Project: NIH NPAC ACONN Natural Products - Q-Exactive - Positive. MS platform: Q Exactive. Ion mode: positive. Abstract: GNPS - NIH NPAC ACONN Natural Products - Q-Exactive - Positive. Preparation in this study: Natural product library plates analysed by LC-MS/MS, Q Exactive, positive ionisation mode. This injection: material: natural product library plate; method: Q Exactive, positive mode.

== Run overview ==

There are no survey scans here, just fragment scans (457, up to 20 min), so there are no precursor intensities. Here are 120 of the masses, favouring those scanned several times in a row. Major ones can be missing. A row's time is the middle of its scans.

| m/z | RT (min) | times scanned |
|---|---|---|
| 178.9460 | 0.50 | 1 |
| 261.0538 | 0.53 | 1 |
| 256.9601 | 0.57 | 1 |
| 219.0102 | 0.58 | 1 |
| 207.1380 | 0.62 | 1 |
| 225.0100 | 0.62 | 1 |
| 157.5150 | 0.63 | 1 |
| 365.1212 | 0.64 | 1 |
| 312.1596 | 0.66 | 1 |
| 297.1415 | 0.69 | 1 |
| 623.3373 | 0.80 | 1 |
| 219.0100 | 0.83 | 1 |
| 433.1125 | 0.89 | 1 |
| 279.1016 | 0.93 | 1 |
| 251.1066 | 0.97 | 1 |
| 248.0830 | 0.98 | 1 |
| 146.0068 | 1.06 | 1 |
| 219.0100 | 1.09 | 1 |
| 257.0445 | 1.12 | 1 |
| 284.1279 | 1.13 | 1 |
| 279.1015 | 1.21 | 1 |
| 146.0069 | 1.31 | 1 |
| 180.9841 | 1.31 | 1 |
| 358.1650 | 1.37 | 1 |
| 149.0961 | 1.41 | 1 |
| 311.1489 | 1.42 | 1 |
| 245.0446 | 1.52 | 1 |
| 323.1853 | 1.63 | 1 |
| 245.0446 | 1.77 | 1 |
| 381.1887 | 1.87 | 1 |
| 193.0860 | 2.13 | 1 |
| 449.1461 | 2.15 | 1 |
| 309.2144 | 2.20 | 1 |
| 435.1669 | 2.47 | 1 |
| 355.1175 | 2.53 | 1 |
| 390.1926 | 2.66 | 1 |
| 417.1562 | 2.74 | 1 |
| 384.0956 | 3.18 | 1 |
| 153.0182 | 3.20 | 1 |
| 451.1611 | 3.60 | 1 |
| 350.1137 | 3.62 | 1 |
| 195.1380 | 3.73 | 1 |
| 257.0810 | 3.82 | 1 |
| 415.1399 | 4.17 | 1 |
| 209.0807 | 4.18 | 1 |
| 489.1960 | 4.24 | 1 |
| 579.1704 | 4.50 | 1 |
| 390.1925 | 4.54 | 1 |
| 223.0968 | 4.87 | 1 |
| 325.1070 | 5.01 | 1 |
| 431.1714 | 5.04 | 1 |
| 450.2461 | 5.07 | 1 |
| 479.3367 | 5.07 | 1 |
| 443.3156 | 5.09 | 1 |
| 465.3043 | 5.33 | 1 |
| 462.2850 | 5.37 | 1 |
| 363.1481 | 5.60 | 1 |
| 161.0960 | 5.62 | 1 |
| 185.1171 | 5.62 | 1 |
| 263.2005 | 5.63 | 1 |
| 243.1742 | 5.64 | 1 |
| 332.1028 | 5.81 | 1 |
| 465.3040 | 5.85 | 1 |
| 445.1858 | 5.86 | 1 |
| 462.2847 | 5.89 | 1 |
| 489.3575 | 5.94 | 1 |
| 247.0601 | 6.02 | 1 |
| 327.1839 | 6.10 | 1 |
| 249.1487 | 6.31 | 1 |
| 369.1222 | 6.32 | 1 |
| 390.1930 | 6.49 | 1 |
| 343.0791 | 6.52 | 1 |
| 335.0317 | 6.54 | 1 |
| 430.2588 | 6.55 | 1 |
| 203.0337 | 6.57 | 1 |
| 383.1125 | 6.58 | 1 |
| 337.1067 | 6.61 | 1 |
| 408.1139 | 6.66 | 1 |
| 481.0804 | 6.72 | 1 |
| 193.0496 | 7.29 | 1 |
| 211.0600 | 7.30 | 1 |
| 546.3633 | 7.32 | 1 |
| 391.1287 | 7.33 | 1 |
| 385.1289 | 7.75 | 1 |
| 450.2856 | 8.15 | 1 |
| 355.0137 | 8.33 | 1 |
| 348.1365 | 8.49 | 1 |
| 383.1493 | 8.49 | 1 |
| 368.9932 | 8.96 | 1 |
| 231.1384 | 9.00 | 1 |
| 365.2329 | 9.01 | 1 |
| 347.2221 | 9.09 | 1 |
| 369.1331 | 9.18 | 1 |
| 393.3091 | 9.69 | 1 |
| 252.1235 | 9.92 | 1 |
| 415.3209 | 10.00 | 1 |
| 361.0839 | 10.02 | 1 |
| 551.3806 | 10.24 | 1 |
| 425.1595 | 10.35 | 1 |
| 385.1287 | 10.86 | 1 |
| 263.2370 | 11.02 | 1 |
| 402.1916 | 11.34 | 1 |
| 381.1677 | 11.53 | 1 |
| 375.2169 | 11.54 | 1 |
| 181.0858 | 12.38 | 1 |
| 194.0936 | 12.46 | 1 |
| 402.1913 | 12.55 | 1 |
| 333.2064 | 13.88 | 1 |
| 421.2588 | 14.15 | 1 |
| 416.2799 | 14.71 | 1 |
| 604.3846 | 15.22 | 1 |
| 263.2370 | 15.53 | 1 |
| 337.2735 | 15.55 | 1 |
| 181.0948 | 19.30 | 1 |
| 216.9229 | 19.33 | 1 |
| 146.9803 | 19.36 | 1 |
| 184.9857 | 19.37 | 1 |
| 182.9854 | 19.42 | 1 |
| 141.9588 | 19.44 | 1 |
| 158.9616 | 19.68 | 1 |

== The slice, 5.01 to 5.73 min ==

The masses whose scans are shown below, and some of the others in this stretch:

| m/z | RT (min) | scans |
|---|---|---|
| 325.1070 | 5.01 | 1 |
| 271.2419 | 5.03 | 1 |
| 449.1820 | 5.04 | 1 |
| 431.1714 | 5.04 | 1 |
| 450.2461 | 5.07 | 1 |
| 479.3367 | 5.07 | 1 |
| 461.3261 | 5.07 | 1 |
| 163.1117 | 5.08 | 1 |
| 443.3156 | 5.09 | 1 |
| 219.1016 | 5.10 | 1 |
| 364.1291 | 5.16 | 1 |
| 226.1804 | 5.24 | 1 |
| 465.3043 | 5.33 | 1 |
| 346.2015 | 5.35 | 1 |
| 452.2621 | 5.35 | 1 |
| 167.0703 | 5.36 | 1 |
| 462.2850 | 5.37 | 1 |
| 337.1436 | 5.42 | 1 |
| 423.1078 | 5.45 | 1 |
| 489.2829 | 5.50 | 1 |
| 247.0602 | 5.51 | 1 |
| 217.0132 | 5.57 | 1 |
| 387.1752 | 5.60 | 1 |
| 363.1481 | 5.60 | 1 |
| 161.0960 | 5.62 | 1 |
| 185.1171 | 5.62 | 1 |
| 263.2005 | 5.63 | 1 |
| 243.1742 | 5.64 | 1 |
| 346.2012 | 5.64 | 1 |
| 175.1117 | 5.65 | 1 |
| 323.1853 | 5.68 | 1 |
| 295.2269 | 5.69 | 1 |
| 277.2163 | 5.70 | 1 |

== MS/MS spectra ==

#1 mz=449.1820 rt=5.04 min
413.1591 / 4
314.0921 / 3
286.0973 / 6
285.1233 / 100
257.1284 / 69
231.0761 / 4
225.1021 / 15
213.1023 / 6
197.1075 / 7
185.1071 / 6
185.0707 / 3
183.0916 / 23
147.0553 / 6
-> Tentatively Tryptoquivaline P, COC(=O)C(CC1(O)c2ccccc2N2C(=O)C(C)(C)NC21)n1cnc2ccccc2c1=O (C24H24N4O5, [M+H]+). Likely class: Carboxylic acids and derivatives.
Structure candidates for C24H24N4O5 [M+H]+, most likely first: Tryptoquivaline P, COC(=O)C(CC1(O)c2ccccc2N2C(=O)C(C)(C)NC21)n1cnc2ccccc2c1=O 0.68; something else 0.32
Annotated peaks: 147.0553: C8H7N2O+; 183.0916: C12H11N2+; 185.1071: C12H13N2+; 197.1075: C13H13N2+; 213.1023: C13H13N2O+; 225.1021: C14H13N2O+; 231.0761: C12H11N2O3+; 257.1284: C15H17N2O2+ (loss of C9H8N2O3); 285.1233: C16H17N2O3+ (loss of C8H8N2O2); 286.0973: C18H12N3O+ (loss of C6H13NO4)

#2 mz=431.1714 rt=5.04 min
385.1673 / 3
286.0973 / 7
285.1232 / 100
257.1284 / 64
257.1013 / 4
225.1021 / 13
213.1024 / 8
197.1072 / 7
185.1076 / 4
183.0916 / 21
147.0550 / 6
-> Comes out with scan 1, and the two masses fit one molecule, C24H24N4O5, as [M+H]+ there and [M+H-H2O]+ here. That would make the ion C24H23N4O4+.
Annotated peaks: 147.0550: C8H7N2O+; 183.0916: C12H11N2+; 185.1076: C12H13N2+; 197.1072: C13H13N2+; 213.1024: C13H13N2O+; 225.1021: C14H13N2O+; 257.1284: C15H17N2O2+ (loss of C9H6N2O2); 285.1232: C16H17N2O3+ (loss of C8H6N2O); 286.0973: C18H12N3O+ (loss of C6H11NO3)

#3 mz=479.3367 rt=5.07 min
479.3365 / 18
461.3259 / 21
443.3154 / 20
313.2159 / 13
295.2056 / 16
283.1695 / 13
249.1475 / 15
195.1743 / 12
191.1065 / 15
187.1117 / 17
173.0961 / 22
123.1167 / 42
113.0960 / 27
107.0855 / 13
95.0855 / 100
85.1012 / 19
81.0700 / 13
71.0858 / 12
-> Level 2: C28H46O6 | [M+H]+ | CC(C)C(C)CC(O)C(C)(O)C1CCC2(O)C3=C(CCC12C)C1(C)CC(O)C(O)CC1C(=O)C3.
Annotated peaks: 71.0858: C5H11+ (piece *C(C)C(C)C); 81.0700: C6H9+; 85.1012: C6H13+ (piece *CC(C)C(C)C); 95.0855: C7H11+; 107.0855: C8H11+; 113.0960: C7H13O+; 123.1167: C9H15+; 173.0961: C12H13O+; 187.1117: C13H15O+; 191.1065: C12H15O2+; 195.1743: C13H23O+; 443.3154: C28H43O4+ (loss of 2 H2O); 461.3259: C28H45O5+ (loss of H2O); 479.3365: C28H47O6+ precursor

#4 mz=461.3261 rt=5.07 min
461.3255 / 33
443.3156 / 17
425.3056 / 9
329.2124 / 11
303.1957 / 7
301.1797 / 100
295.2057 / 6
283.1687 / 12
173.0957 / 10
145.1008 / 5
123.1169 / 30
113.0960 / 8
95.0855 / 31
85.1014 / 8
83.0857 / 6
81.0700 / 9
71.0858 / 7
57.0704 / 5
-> Comes out with scan 3, and the two masses fit one molecule, C28H46O6, as [M+H]+ there and [M+H-H2O]+ here. The ion is then C28H45O5+.
Annotated peaks: 57.0704: C4H9+; 71.0858: C5H11+; 81.0700: C6H9+; 83.0857: C6H11+; 85.1014: C6H13+; 95.0855: C7H11+; 113.0960: C7H13O+; 123.1169: C9H15+; 145.1008: C11H13+; 173.0957: C12H13O+; 301.1797: C19H25O3+ (loss of C9H20O2); 303.1957: C19H27O3+ (loss of C9H18O2); 425.3056: C28H41O3+ (loss of 2 H2O); 443.3156: C28H43O4+ (loss of H2O); 461.3255: C28H45O5+ precursor

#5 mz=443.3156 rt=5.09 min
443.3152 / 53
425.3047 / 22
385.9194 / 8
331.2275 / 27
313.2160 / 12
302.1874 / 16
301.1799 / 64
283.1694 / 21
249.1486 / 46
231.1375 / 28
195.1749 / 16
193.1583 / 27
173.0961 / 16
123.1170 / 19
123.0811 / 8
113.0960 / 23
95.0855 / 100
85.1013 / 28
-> Elutes with scan 3, and the two masses fit one molecule, C28H46O6, as [M+H]+ there and [M+H-2H2O]+ here. That would make the ion C28H43O4+.
Annotated peaks: 85.1013: C6H13+; 95.0855: C7H11+; 113.0960: C7H13O+; 123.0811: C8H11O+; 123.1170: C9H15+; 173.0961: C12H13O+; 193.1583: C13H21O+; 195.1749: C13H23O+; 231.1375: C15H19O2+; 249.1486: C15H21O3+ (loss of C13H22O); 283.1694: C19H23O2+ (loss of C9H20O2); 301.1799: C19H25O3+ (loss of C9H18O); 302.1874: C19H26O3+•; 313.2160: C21H29O2+ (loss of C7H14O2); 331.2275: C21H31O3+ (loss of C7H12O); 425.3047: C28H41O3+ (loss of H2O); 443.3152: C28H43O4+ precursor

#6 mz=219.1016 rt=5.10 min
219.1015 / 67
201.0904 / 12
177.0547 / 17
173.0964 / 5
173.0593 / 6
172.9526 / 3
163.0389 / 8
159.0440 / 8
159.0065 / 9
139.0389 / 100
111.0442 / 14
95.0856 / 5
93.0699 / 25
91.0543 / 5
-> Composition C13H15O3+; not identified further.
Annotated peaks: 91.0543: C7H7+ (loss of C6H8O3); 93.0699: C7H9+ (loss of C6H6O3); 95.0856: C7H11+ (loss of C6H4O3); 111.0442: C6H7O2+ (loss of C7H8O); 139.0389: C7H7O3+ (loss of C6H8); 159.0440: C10H7O2+ (loss of C3H8O); 163.0389: C9H7O3+ (loss of C4H8); 173.0593: C11H9O2+ (loss of C2H6O); 173.0964: C12H13O+ (loss of CH2O2); 177.0547: C10H9O3+ (loss of C3H6); 201.0904: C13H13O2+ (loss of H2O); 219.1015: C13H15O3+ precursor

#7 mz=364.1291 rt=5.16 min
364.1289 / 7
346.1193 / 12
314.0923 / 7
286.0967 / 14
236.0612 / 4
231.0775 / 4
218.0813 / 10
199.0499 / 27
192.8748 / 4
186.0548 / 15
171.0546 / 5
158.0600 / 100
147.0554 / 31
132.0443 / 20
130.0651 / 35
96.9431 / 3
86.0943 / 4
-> C20H18N3O4+; most likely C20H17N3O4 as [M+H]+. No structure assigned.
Annotated peaks: 130.0651: C9H8N+; 132.0443: C8H6NO+; 147.0554: C8H7N2O+; 158.0600: C10H8NO+; 171.0546: C10H7N2O+ (loss of C10H11NO3); 186.0548: C11H8NO2+ (loss of C9H10N2O2); 199.0499: C11H7N2O2+ (loss of C9H11NO2); 218.0813: C12H12NO3+ (loss of C8H6N2O); 286.0967: C18H12N3O+ (loss of C2H6O3); 314.0923: C19H12N3O2+; 346.1193: C20H16N3O3+ (loss of H2O); 364.1289: C20H18N3O4+ precursor

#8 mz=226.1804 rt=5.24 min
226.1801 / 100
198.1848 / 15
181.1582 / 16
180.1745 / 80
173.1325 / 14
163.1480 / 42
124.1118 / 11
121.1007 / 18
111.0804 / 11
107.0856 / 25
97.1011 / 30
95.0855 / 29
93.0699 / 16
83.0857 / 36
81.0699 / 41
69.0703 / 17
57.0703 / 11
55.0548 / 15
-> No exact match. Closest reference: FA 13:1;O2 ([M+H-H2O]+ 227.1642), shifted by -0.9840 (+HN -O). 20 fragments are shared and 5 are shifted. Ion formula C13H24NO2+. Likely change: O replaced by NH (such as acid to amide). Treat the relationship as a lead only.
Annotated peaks: 55.0548: C4H7+ (loss of C9H17NO2); 57.0703: C4H9+ (loss of C9H15NO2); 69.0703: C5H9+ (loss of C8H15NO2); 81.0699: C6H9+ (loss of C7H15NO2); 83.0857: C6H11+ (loss of C7H13NO2); 93.0699: C7H9+ (loss of C6H15NO2); 95.0855: C7H11+ (loss of C6H13NO2); 97.1011: C7H13+ (loss of C6H11NO2); 107.0856: C8H11+ (loss of C5H13NO2); 111.0804: C7H11O+ (loss of C6H13NO); 121.1007: C9H13+ (loss of C4H11NO2); 124.1118: C8H14N+ (loss of C5H10O2); 163.1480: C12H19+ (loss of CH5NO2); 180.1745: C12H22N+ (loss of CH2O2); 181.1582: C12H21O+ (loss of CH3NO); 226.1801: C13H24NO2+ precursor

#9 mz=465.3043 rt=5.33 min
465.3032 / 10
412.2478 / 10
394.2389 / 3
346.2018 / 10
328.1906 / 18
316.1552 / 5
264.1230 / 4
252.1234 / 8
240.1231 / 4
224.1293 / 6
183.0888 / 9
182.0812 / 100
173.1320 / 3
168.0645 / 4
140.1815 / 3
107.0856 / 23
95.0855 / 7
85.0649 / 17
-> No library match. Formula: undetermined. By mass alone: 107.0856 C8H11+, 95.0855 C7H11+, 85.0649 C5H9O+.

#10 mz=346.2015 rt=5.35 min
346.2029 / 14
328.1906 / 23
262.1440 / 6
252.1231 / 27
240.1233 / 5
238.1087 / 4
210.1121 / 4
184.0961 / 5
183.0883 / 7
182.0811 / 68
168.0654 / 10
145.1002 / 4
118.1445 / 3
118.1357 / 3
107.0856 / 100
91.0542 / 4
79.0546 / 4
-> Composition C20H28NO4+; not identified further.
Annotated peaks: 79.0546: C6H7+; 107.0856: C8H11+; 145.1002: C11H13+; 168.0654: C8H10NO3+ (loss of C12H18O); 182.0811: C9H12NO3+ (loss of C11H16O); 184.0961: C9H14NO3+ (loss of C11H14O); 240.1233: C12H18NO4+ (loss of C8H10); 252.1231: C13H18NO4+ (loss of C7H10); 262.1440: C15H20NO3+ (loss of C5H8O); 328.1906: C20H26NO3+ (loss of H2O); 346.2029: C20H28NO4+ precursor

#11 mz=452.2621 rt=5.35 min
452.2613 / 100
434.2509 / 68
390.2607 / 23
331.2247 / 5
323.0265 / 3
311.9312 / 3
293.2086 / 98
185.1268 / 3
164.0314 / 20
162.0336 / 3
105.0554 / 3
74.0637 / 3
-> Ion formula probably C22H39NNaO7+.
Annotated peaks: 164.0314: C6H7NNaO3+; 293.2086: C16H30NaO3+ (loss of C6H9NO4); 331.2247: C19H32NaO3+ (loss of C3H7NO4); 390.2607: C21H37NNaO4+ (loss of CH2O3); 434.2509: C22H37NNaO6+ (loss of H2O); 452.2613: C22H39NNaO7+ precursor

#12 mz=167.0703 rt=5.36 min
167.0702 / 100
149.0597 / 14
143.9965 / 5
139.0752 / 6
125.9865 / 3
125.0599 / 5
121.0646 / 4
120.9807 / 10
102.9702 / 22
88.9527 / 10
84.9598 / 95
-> Composition C9H11O3+; not identified further. Much of the strong signal is not assigned to this ion.

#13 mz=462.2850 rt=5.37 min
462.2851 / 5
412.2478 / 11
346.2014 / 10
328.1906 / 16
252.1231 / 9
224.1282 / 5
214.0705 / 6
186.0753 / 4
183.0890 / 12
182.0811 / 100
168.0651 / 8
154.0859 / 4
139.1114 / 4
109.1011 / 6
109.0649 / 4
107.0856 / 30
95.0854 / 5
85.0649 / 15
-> C26H40NO6+; most likely C26H39NO6 as [M+H]+. No structure assigned.
Annotated peaks: 85.0649: C5H9O+; 95.0854: C7H11+; 107.0856: C8H11+; 109.0649: C7H9O+; 109.1011: C8H13+; 139.1114: C9H15O+; 154.0859: C8H12NO2+; 168.0651: C8H10NO3+; 182.0811: C9H12NO3+; 183.0890: C9H13NO3+•; 186.0753: C8H12NO4+; 214.0705: C9H12NO5+; 224.1282: C12H18NO3+; 252.1231: C13H18NO4+; 328.1906: C20H26NO3+ (loss of C6H14O3); 346.2014: C20H28NO4+ (loss of C6H12O2); 412.2478: C25H34NO4+; 462.2851: C26H40NO6+ precursor

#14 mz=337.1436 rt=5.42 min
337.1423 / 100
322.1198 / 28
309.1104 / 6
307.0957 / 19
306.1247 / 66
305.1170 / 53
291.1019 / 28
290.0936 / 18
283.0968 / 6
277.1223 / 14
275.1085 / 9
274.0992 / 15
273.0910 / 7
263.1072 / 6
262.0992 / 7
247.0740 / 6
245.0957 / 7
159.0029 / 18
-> Composition C21H21O4+; not identified further.
Annotated peaks: 245.0957: C18H13O+ (loss of C3H8O3); 263.1072: C18H15O2+ (loss of C3H6O2); 273.0910: C19H13O2+; 274.0992: C19H14O2+•; 277.1223: C19H17O2+ (loss of C2H4O2); 283.0968: C17H15O4+ (loss of C4H6); 290.0936: C19H14O3+•; 291.1019: C19H15O3+ (loss of C2H6O); 305.1170: C20H17O3+ (loss of CH4O); 306.1247: C20H18O3+•; 307.0957: C19H15O4+ (loss of C2H6); 322.1198: C20H18O4+•; 337.1423: C21H21O4+ precursor

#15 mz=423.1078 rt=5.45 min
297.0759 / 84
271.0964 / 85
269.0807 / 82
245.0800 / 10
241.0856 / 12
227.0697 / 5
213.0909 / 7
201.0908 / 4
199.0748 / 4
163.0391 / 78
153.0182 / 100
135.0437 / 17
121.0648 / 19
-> C23H19O8+; most likely C23H18O8 as [M+H]+. No structure assigned.
Annotated peaks: 121.0648: C8H9O+; 135.0437: C8H7O2+; 153.0182: C7H5O4+; 163.0391: C9H7O3+; 199.0748: C13H11O2+; 201.0908: C13H13O2+; 213.0909: C14H13O2+; 227.0697: C14H11O3+ (loss of C9H8O5); 241.0856: C15H13O3+ (loss of C8H6O5); 245.0800: C14H13O4+ (loss of C9H6O4); 269.0807: C16H13O4+ (loss of C7H6O4); 271.0964: C16H15O4+ (loss of C7H4O4); 297.0759: C17H13O5+ (loss of C6H6O3)

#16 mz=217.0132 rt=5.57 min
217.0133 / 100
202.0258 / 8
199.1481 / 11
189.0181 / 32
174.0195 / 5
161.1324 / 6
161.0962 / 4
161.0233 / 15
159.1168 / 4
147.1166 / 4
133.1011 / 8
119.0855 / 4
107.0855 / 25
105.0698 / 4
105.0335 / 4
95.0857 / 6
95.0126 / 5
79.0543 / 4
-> Ion formula probably C11H5O5+.

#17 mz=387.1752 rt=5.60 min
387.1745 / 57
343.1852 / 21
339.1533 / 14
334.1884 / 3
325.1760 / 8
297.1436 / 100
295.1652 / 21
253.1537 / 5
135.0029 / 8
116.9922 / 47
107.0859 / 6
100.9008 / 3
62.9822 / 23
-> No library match. Formula: undetermined. Neutral losses: CO2 to 343.1852. By mass alone: 107.0859 C8H11+.

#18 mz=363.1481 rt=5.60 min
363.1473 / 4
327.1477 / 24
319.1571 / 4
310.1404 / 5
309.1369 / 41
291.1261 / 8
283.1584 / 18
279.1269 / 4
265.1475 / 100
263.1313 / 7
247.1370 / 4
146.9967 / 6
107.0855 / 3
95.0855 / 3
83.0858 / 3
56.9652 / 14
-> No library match. Tentative formulas, best first: C16H27O7S+ 0.10.

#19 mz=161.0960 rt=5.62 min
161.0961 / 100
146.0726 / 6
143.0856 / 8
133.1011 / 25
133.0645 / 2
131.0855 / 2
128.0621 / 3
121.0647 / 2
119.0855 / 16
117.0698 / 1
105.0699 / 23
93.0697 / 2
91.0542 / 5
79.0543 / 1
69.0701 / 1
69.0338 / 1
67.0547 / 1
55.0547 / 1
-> Composition C11H13O+; not identified further.
Annotated peaks: 55.0547: C4H7+ (loss of C7H6O); 69.0338: C4H5O+ (loss of C7H8); 91.0542: C7H7+ (loss of C4H6O); 93.0697: C7H9+ (loss of C4H4O); 105.0699: C8H9+ (loss of C3H4O); 119.0855: C9H11+ (loss of C2H2O); 121.0647: C8H9O+ (loss of C3H4); 128.0621: C10H8+•; 131.0855: C10H11+ (loss of CH2O); 133.0645: C9H9O+ (loss of C2H4); 133.1011: C10H13+ (loss of CO); 143.0856: C11H11+ (loss of H2O); 146.0726: C10H10O+•; 161.0961: C11H13O+ precursor

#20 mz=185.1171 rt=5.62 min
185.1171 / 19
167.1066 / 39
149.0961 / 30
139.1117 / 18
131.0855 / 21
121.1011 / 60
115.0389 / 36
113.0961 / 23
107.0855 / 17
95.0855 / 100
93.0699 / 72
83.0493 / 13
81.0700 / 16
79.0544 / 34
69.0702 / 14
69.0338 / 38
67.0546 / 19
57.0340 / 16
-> Composition C10H17O3+; not identified further.
Annotated peaks: 57.0340: C3H5O+ (loss of C7H12O2); 67.0546: C5H7+ (loss of C5H10O3); 69.0338: C4H5O+ (loss of C6H12O2); 69.0702: C5H9+ (loss of C5H8O3); 79.0544: C6H7+ (loss of C4H10O3); 81.0700: C6H9+ (loss of C4H8O3); 83.0493: C5H7O+ (loss of C5H10O2); 93.0699: C7H9+ (loss of C3H8O3); 95.0855: C7H11+ (loss of C3H6O3); 107.0855: C8H11+ (loss of C2H6O3); 113.0961: C7H13O+ (loss of C3H4O2); 115.0389: C5H7O3+ (loss of C5H10); 121.1011: C9H13+ (loss of CH2O2 + H2O); 131.0855: C10H11+ (loss of 3 H2O); 139.1117: C9H15O+ (loss of CH2O2); 149.0961: C10H13O+ (loss of 2 H2O); 167.1066: C10H15O2+ (loss of H2O); 185.1171: C10H17O3+ precursor

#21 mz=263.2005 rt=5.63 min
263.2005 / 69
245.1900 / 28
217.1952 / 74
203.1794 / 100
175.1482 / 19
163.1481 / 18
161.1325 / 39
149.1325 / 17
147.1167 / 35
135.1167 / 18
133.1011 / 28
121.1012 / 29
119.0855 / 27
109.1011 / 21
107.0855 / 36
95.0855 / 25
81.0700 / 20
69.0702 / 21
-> Composition C17H27O2+; not identified further.
Annotated peaks: 69.0702: C5H9+ (loss of C12H18O2); 81.0700: C6H9+ (loss of C11H18O2); 95.0855: C7H11+ (loss of C10H16O2); 107.0855: C8H11+ (loss of C9H16O2); 109.1011: C8H13+ (loss of C9H14O2); 119.0855: C9H11+ (loss of C8H16O2); 121.1012: C9H13+ (loss of C8H14O2); 133.1011: C10H13+ (loss of C7H14O2); 135.1167: C10H15+ (loss of C7H12O2); 147.1167: C11H15+ (loss of C6H12O2); 149.1325: C11H17+ (loss of C6H10O2); 161.1325: C12H17+ (loss of C5H10O2); 163.1481: C12H19+ (loss of C5H8O2); 175.1482: C13H19+ (loss of C4H8O2); 203.1794: C15H23+ (loss of C2H4O2); 217.1952: C16H25+ (loss of CH2O2); 245.1900: C17H25O+ (loss of H2O); 263.2005: C17H27O2+ precursor

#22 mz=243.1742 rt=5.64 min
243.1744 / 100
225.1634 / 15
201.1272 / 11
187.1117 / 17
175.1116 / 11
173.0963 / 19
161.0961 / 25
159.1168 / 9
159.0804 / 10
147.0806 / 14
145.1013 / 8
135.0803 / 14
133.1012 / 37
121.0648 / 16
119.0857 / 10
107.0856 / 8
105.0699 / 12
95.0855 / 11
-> Composition C17H23O+; not identified further.
Annotated peaks: 95.0855: C7H11+ (loss of C10H12O); 105.0699: C8H9+ (loss of C9H14O); 107.0856: C8H11+ (loss of C9H12O); 119.0857: C9H11+ (loss of C8H12O); 121.0648: C8H9O+ (loss of C9H14); 133.1012: C10H13+ (loss of C7H10O); 135.0803: C9H11O+ (loss of C8H12); 145.1013: C11H13+ (loss of C6H10O); 147.0806: C10H11O+ (loss of C7H12); 159.0804: C11H11O+ (loss of C6H12); 159.1168: C12H15+ (loss of C5H8O); 161.0961: C11H13O+ (loss of C6H10); 173.0963: C12H13O+ (loss of C5H10); 175.1116: C12H15O+ (loss of C5H8); 187.1117: C13H15O+ (loss of C4H8); 201.1272: C14H17O+ (loss of C3H6); 225.1634: C17H21+ (loss of H2O); 243.1744: C17H23O+ precursor

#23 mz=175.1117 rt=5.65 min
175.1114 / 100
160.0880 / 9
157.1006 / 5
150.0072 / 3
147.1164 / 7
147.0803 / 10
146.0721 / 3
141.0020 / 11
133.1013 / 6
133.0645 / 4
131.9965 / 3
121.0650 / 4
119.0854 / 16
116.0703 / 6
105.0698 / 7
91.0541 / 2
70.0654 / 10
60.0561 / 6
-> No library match. Formula: undetermined. Neutral losses: H2O to 157.1006, CO to 147.1164, C2H4 to 147.0803, C2H2O to 133.1013. By mass alone: 157.1006 C12H13+, 147.1164 C11H15+, 133.1013 C10H13+, 121.0650 C8H9O+, 119.0854 C9H11+, 105.0698 C8H9+, 91.0541 C7H7+.

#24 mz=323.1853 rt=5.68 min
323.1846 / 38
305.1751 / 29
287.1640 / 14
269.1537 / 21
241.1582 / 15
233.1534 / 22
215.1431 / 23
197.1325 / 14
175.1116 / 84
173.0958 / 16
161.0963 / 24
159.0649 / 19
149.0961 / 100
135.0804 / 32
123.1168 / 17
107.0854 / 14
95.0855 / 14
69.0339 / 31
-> Composition C18H27O5+; not identified further.
Annotated peaks: 69.0339: C4H5O+; 95.0855: C7H11+; 107.0854: C8H11+; 123.1168: C9H15+; 135.0804: C9H11O+ (loss of C9H16O4); 149.0961: C10H13O+ (loss of C8H14O4); 159.0649: C7H11O4+ (loss of C11H16O); 161.0963: C11H13O+ (loss of C7H14O4); 173.0958: C12H13O+ (loss of C6H14O4); 175.1116: C12H15O+ (loss of C6H12O4); 197.1325: C15H17+; 215.1431: C15H19O+ (loss of C3H8O4); 233.1534: C15H21O2+ (loss of C3H6O3); 241.1582: C17H21O+; 269.1537: C18H21O2+ (loss of 3 H2O); 287.1640: C18H23O3+ (loss of 2 H2O); 305.1751: C18H25O4+ (loss of H2O); 323.1846: C18H27O5+ precursor

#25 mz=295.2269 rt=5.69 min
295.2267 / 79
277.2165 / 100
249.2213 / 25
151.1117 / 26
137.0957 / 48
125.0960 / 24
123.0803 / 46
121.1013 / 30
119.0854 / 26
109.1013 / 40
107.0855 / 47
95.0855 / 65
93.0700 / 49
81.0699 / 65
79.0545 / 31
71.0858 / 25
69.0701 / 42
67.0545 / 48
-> Composition C18H31O3+; not identified further.
Annotated peaks: 67.0545: C5H7+; 69.0701: C5H9+; 71.0858: C5H11+; 79.0545: C6H7+; 81.0699: C6H9+; 93.0700: C7H9+; 95.0855: C7H11+; 107.0855: C8H11+ (loss of C10H20O3); 109.1013: C8H13+ (loss of C10H18O3); 119.0854: C9H11+ (loss of C9H20O3); 121.1013: C9H13+ (loss of C9H18O3); 123.0803: C8H11O+ (loss of C10H20O2); 125.0960: C8H13O+ (loss of C10H18O2); 137.0957: C9H13O+ (loss of C9H18O2); 151.1117: C10H15O+ (loss of C8H16O2); 249.2213: C17H29O+ (loss of CH2O2); 277.2165: C18H29O2+ (loss of H2O); 295.2267: C18H31O3+ precursor

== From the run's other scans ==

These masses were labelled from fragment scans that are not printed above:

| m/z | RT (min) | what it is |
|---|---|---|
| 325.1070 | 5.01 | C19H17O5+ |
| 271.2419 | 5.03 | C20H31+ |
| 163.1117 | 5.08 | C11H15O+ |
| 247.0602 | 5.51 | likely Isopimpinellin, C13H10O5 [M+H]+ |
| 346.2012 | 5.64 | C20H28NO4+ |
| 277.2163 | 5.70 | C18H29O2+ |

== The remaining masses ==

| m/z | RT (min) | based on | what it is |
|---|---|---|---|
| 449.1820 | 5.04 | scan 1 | tentatively Tryptoquivaline P, C24H24N4O5 [M+H]+ |
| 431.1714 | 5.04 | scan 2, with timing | probably [M+H-H2O]+ of the molecule that gives 449.1820 (tentatively Tryptoquivaline P) |
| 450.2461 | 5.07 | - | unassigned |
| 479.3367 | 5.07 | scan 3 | putatively CC(C)C(C)CC(O)C(C)(O)C1CCC2(O)C3=C(CCC12C)C1(C)CC(O)C(O)CC1C(=O)C3, C28H46O6 [M+H]+ |
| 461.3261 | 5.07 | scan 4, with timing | probably [M+H-H2O]+ of the molecule that gives 479.3367 (C28H46O6) |
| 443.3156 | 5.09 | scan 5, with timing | probably [M+H-2H2O]+ of the molecule that gives 479.3367 (C28H46O6) |
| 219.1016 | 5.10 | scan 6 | C13H15O3+ |
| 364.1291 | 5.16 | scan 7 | probably C20H17N3O4 [M+H]+ |
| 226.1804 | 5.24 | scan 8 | C13H24NO2+ |
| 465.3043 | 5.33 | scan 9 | unassigned |
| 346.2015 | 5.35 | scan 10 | C20H28NO4+ |
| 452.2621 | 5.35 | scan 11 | tentatively C22H39NNaO7+ |
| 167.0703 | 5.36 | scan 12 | probably C9H11O3+ (the spectrum may be mixed) |
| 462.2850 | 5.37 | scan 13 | probably C26H39NO6 [M+H]+ |
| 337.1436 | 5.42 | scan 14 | C21H21O4+ |
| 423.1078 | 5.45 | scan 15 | probably C23H18O8 [M+H]+ |
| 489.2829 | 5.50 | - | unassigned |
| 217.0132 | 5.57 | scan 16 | tentatively C11H5O5+ |
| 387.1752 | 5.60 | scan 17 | unassigned |
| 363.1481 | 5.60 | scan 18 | unassigned |
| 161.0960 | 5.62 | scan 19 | C11H13O+ |
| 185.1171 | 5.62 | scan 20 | C10H17O3+ |
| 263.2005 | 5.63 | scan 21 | C17H27O2+ |
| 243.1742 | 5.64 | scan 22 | C17H23O+ |
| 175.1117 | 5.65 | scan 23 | unassigned |
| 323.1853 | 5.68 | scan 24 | C18H27O5+ |
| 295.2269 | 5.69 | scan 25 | C18H31O3+ |

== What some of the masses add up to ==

- At 5.04 min, 2 masses probably come from one molecule, tentatively Tryptoquivaline P (C24H24N4O5): 449.1820 [M+H]+ and 431.1714 [M+H-H2O]+.
- At 5.07 min, 3 masses probably come from one molecule, putatively CC(C)C(C)CC(O)C(C)(O)C1CCC2(O)C3=C(CCC12C)C1(C)CC(O)C(O)CC1C(=O)C3 (C28H46O6): 479.3367 [M+H]+, 461.3261 [M+H-H2O]+ and 443.3156 [M+H-2H2O]+.